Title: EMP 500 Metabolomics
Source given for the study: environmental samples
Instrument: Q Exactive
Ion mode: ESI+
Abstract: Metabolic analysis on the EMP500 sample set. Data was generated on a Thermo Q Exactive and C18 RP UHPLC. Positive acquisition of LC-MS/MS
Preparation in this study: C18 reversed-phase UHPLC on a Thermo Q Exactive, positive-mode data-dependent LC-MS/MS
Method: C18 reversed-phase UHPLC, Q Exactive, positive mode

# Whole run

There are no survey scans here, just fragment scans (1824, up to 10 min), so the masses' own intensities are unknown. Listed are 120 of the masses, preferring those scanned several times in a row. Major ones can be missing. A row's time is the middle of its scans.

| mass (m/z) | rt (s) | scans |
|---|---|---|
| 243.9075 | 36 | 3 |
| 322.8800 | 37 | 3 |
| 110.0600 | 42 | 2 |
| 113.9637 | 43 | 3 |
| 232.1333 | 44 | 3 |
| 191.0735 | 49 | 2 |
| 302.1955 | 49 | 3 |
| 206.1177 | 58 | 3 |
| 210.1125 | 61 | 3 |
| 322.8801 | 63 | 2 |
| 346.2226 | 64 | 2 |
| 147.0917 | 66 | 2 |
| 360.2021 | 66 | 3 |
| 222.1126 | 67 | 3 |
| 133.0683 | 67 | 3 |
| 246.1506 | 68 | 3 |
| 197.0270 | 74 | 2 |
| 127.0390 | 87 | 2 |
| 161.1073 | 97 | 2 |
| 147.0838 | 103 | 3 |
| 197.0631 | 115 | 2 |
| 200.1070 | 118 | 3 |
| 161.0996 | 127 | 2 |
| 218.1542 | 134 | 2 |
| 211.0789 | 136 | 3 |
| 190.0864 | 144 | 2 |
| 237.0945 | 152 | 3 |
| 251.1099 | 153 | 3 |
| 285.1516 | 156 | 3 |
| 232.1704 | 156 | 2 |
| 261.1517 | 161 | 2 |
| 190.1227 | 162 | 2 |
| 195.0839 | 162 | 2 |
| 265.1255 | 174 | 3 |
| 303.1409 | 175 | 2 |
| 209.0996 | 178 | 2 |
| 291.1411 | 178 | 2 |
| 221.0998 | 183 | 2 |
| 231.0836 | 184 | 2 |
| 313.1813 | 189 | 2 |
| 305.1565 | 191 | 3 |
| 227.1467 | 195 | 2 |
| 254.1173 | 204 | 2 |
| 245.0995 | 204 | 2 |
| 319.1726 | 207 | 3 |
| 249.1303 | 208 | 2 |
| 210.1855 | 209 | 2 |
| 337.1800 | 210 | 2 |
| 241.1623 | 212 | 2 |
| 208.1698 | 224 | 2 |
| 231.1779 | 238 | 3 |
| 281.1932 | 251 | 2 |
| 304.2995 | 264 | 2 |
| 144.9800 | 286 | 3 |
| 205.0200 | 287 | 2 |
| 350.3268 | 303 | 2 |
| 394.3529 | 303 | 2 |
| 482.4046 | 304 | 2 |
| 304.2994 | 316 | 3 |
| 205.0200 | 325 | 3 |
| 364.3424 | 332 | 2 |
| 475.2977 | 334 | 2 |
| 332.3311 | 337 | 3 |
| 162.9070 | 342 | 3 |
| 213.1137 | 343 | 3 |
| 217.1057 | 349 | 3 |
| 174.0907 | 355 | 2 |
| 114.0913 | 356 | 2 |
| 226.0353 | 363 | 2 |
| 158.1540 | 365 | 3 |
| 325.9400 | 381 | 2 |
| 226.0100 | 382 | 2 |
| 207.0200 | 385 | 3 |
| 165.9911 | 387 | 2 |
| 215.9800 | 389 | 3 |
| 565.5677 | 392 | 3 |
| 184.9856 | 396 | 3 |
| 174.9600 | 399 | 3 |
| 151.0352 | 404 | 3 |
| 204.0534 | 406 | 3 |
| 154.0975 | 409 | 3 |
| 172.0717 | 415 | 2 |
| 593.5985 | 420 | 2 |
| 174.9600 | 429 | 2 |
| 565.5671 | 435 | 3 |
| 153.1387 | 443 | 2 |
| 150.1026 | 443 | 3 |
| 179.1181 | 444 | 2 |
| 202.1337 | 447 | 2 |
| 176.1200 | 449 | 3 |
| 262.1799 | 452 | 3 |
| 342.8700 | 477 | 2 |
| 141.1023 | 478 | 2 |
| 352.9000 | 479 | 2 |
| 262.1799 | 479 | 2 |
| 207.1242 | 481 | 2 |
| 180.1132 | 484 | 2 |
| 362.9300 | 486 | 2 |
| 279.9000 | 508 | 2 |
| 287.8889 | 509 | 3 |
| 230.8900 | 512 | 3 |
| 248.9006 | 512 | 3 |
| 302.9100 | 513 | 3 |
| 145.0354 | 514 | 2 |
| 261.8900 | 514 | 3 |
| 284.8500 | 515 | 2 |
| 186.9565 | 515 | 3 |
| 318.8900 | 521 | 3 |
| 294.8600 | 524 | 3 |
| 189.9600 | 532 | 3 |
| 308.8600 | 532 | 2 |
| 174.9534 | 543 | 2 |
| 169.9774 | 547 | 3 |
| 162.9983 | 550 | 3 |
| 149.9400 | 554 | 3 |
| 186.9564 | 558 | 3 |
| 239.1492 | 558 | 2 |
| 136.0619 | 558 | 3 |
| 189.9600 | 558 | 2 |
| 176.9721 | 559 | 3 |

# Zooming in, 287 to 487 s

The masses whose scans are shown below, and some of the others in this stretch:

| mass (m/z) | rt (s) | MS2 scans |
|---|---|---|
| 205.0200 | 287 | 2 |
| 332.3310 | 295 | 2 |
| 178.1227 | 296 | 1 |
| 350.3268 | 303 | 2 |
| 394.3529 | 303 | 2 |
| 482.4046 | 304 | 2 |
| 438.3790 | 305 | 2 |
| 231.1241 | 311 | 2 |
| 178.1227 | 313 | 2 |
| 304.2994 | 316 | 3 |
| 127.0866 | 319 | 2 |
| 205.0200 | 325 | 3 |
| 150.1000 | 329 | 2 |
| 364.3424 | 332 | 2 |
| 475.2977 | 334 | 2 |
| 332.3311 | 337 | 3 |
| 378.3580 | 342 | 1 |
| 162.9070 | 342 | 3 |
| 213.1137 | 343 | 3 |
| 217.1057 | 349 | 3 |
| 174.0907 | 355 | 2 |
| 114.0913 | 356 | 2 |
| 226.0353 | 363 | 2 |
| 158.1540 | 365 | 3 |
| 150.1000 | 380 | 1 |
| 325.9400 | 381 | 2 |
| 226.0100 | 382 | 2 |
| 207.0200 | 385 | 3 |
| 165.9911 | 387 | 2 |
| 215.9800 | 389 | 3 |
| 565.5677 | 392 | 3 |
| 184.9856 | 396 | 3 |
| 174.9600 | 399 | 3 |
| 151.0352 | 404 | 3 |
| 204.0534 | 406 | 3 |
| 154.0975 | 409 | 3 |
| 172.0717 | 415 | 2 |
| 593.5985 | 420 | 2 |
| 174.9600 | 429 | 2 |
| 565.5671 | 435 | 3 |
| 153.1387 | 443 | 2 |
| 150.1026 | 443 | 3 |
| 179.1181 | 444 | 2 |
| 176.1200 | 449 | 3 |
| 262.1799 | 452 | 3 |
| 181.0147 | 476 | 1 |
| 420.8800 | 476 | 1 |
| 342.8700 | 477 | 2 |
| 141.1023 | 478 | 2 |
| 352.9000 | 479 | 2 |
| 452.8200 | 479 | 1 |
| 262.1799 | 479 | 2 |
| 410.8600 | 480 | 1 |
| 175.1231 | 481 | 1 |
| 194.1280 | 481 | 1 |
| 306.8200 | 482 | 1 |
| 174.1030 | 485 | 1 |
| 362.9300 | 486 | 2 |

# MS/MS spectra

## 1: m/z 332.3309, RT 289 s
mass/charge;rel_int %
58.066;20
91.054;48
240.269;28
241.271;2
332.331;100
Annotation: Ion formula C23H42N+; adduct and structure open.

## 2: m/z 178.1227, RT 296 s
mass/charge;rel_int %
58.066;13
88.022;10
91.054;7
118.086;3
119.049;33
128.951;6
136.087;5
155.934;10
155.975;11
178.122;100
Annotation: Ion formula C11H16NO+; adduct and structure open.
Candidates for C11H16NO [M]+, with the chance of each:
- trimethyl(phenacyl)azanium, C[N+](C)(C)CC(=O)c1ccccc1, p=0.40
- (2-formylphenyl)methyl-trimethylazanium, C[N+](C)(C)Cc1ccccc1C=O, p=0.14
- (3-formylphenyl)methyl-trimethylazanium, C[N+](C)(C)Cc1cccc(C=O)c1, p=0.10
- (4-formylphenyl)methyl-trimethylazanium, C[N+](C)(C)Cc1ccc(C=O)cc1, p=0.03
- none of these, p=0.33

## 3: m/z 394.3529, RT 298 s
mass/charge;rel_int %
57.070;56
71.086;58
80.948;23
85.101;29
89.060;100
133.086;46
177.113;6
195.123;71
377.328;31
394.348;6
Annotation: Ion C21H48NO5+, likely [M+NH4]+ of C21H44O5; structure open.

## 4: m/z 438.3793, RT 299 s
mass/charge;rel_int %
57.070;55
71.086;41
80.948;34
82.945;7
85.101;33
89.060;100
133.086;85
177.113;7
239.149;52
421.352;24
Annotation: Ion C23H52NO6+, likely [M+NH4]+ of C23H48O6; structure open.

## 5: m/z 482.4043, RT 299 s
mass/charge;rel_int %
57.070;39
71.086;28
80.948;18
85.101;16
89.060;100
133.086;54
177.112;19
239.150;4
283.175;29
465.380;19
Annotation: Ion C25H56NO7+, likely [M+NH4]+ of C25H52O7; structure open.

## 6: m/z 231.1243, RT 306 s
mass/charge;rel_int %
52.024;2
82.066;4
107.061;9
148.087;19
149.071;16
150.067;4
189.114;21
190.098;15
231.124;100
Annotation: Ion formula C12H15N4O+; adduct and structure open.

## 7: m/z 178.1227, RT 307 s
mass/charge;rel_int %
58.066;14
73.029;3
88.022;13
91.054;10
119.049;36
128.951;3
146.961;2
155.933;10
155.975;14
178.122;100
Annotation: Ion formula C11H16NO+; adduct and structure open.
Candidates for C11H16NO [M]+, with the chance of each:
- trimethyl(phenacyl)azanium, C[N+](C)(C)CC(=O)c1ccccc1, p=0.40
- (2-formylphenyl)methyl-trimethylazanium, C[N+](C)(C)Cc1ccccc1C=O, p=0.14
- (3-formylphenyl)methyl-trimethylazanium, C[N+](C)(C)Cc1cccc(C=O)c1, p=0.10
- (4-formylphenyl)methyl-trimethylazanium, C[N+](C)(C)Cc1ccc(C=O)cc1, p=0.03
- none of these, p=0.33

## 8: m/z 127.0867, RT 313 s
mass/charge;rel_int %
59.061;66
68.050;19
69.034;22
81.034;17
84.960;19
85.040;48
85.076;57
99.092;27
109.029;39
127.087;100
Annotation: Ion formula C6H11N2O+; adduct and structure open.

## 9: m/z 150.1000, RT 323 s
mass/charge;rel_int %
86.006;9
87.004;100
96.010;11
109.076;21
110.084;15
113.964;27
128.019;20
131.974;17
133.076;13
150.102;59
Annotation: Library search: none. No formula scored well.

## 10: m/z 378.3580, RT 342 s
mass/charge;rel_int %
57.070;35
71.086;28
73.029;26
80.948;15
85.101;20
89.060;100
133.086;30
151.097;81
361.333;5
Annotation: Ion C21H48NO4+, likely [M+NH4]+ of C21H44O4; structure open.
Candidates for C21H44O4 [M+NH4]+, with the chance of each:
- 2-[2-(2-pentadecoxyethoxy)ethoxy]ethanol, CCCCCCCCCCCCCCCOCCOCCOCCO, p=0.55
- none of these, p=0.45

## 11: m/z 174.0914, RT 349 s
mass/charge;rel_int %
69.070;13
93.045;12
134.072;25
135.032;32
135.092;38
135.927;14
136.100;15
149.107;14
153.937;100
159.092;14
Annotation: Ion formula probably C11H12NO+. Much of the strong signal is not assigned to this ion.

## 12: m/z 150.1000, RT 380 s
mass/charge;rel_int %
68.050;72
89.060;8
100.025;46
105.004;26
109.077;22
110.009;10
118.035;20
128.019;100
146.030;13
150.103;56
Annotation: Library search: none. No formula scored well. By mass alone: 89.060 C4H9O2+, 68.050 C4H6N+.

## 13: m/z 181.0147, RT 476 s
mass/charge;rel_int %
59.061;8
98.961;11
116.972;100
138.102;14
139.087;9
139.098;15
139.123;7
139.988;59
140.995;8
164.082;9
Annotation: Reads as nickel adduct ion (NiC6H9N3+).

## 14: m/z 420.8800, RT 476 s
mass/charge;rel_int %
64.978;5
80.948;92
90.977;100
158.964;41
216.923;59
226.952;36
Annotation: Reads as inorganic or metal-containing ion.

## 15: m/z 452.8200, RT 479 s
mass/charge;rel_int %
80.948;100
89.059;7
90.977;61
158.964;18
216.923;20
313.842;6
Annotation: Reads as inorganic or metal-containing ion.

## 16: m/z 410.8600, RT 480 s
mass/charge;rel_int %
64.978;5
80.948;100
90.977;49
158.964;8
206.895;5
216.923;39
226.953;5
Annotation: Reads as inorganic or metal-containing ion.

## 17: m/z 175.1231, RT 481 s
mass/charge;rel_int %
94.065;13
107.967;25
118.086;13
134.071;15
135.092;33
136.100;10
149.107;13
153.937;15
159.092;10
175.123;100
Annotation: Ion formula probably C11H15N2+.

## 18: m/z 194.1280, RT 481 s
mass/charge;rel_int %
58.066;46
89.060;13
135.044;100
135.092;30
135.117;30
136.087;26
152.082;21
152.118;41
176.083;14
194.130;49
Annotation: Ion C10H16N3O+, likely [M+H]+ of C10H15N3O; structure open. This scan alone may not settle the call.

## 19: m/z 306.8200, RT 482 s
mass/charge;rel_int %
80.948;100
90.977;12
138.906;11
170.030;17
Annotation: Reads as inorganic or metal-containing ion.

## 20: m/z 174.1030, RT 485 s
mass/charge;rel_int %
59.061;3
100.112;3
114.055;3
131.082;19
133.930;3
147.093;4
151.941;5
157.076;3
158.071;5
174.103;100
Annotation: Ion formula probably C10H12N3+.

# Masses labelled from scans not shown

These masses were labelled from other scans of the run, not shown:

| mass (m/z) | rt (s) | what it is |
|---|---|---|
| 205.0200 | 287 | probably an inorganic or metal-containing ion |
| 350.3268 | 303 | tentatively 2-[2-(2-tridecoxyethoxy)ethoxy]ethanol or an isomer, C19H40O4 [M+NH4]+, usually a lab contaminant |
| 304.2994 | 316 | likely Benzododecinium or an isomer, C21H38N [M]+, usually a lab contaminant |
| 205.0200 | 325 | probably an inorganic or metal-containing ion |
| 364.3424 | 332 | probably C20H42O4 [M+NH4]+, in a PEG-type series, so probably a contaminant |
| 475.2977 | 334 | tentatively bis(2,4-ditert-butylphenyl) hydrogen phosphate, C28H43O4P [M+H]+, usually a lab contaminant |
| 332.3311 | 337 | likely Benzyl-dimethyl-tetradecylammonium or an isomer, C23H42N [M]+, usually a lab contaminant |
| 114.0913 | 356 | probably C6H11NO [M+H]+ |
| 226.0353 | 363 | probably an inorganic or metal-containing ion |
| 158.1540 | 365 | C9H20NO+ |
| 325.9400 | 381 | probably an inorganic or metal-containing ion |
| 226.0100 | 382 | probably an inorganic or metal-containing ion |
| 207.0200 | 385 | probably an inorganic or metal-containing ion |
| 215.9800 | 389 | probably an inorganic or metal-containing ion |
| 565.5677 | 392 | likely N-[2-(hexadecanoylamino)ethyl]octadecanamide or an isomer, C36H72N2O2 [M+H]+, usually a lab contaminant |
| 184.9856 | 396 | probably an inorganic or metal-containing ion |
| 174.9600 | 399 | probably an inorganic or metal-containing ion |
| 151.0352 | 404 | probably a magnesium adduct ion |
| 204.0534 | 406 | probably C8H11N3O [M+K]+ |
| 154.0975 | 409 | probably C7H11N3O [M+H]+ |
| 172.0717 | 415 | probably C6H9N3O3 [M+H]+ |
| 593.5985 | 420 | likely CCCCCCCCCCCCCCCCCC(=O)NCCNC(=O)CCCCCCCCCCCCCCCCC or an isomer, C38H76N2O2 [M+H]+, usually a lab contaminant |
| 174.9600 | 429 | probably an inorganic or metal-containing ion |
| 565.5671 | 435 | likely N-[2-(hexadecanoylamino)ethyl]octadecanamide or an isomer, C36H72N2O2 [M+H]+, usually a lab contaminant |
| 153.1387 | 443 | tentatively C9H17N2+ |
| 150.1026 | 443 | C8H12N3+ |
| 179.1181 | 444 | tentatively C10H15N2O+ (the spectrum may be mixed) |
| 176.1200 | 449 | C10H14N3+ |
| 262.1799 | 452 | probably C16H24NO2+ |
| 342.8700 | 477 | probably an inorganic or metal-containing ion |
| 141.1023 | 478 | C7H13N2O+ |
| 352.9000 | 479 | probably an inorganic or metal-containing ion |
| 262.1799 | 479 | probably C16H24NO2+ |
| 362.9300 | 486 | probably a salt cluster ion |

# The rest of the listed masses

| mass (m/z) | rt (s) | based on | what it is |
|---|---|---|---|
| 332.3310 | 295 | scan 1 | C23H42N+ |
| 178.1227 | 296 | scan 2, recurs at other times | C11H16NO+ (perhaps background, or a peak's tail) |
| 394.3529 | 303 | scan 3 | probably C21H44O5 [M+NH4]+, in a PEG-type series, so probably a contaminant |
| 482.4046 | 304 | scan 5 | probably C25H52O7 [M+NH4]+, in a PEG-type series, so probably a contaminant |
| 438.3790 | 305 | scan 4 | probably C23H48O6 [M+NH4]+, in a PEG-type series, so probably a contaminant |
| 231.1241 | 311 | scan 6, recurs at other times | C12H15N4O+ (perhaps background, or a peak's tail) |
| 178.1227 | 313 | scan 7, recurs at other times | C11H16NO+ (perhaps background, or a peak's tail) |
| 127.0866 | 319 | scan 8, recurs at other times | C6H11N2O+ (perhaps background, or a peak's tail) |
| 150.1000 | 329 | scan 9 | unknown |
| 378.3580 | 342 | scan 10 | probably C21H44O4 [M+NH4]+ |
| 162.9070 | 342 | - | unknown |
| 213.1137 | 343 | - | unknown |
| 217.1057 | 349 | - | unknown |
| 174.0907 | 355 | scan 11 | tentatively C11H12NO+ (the spectrum may be mixed) |
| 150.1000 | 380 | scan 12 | unknown |
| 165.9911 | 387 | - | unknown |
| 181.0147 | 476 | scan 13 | probably a nickel adduct ion |
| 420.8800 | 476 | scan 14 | probably an inorganic or metal-containing ion |
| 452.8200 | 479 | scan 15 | probably an inorganic or metal-containing ion |
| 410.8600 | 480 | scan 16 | probably an inorganic or metal-containing ion |
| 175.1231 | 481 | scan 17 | tentatively C11H15N2+ |
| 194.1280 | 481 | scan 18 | probably C10H15N3O [M+H]+ |
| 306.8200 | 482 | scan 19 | probably an inorganic or metal-containing ion |
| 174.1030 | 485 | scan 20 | tentatively C10H12N3+ |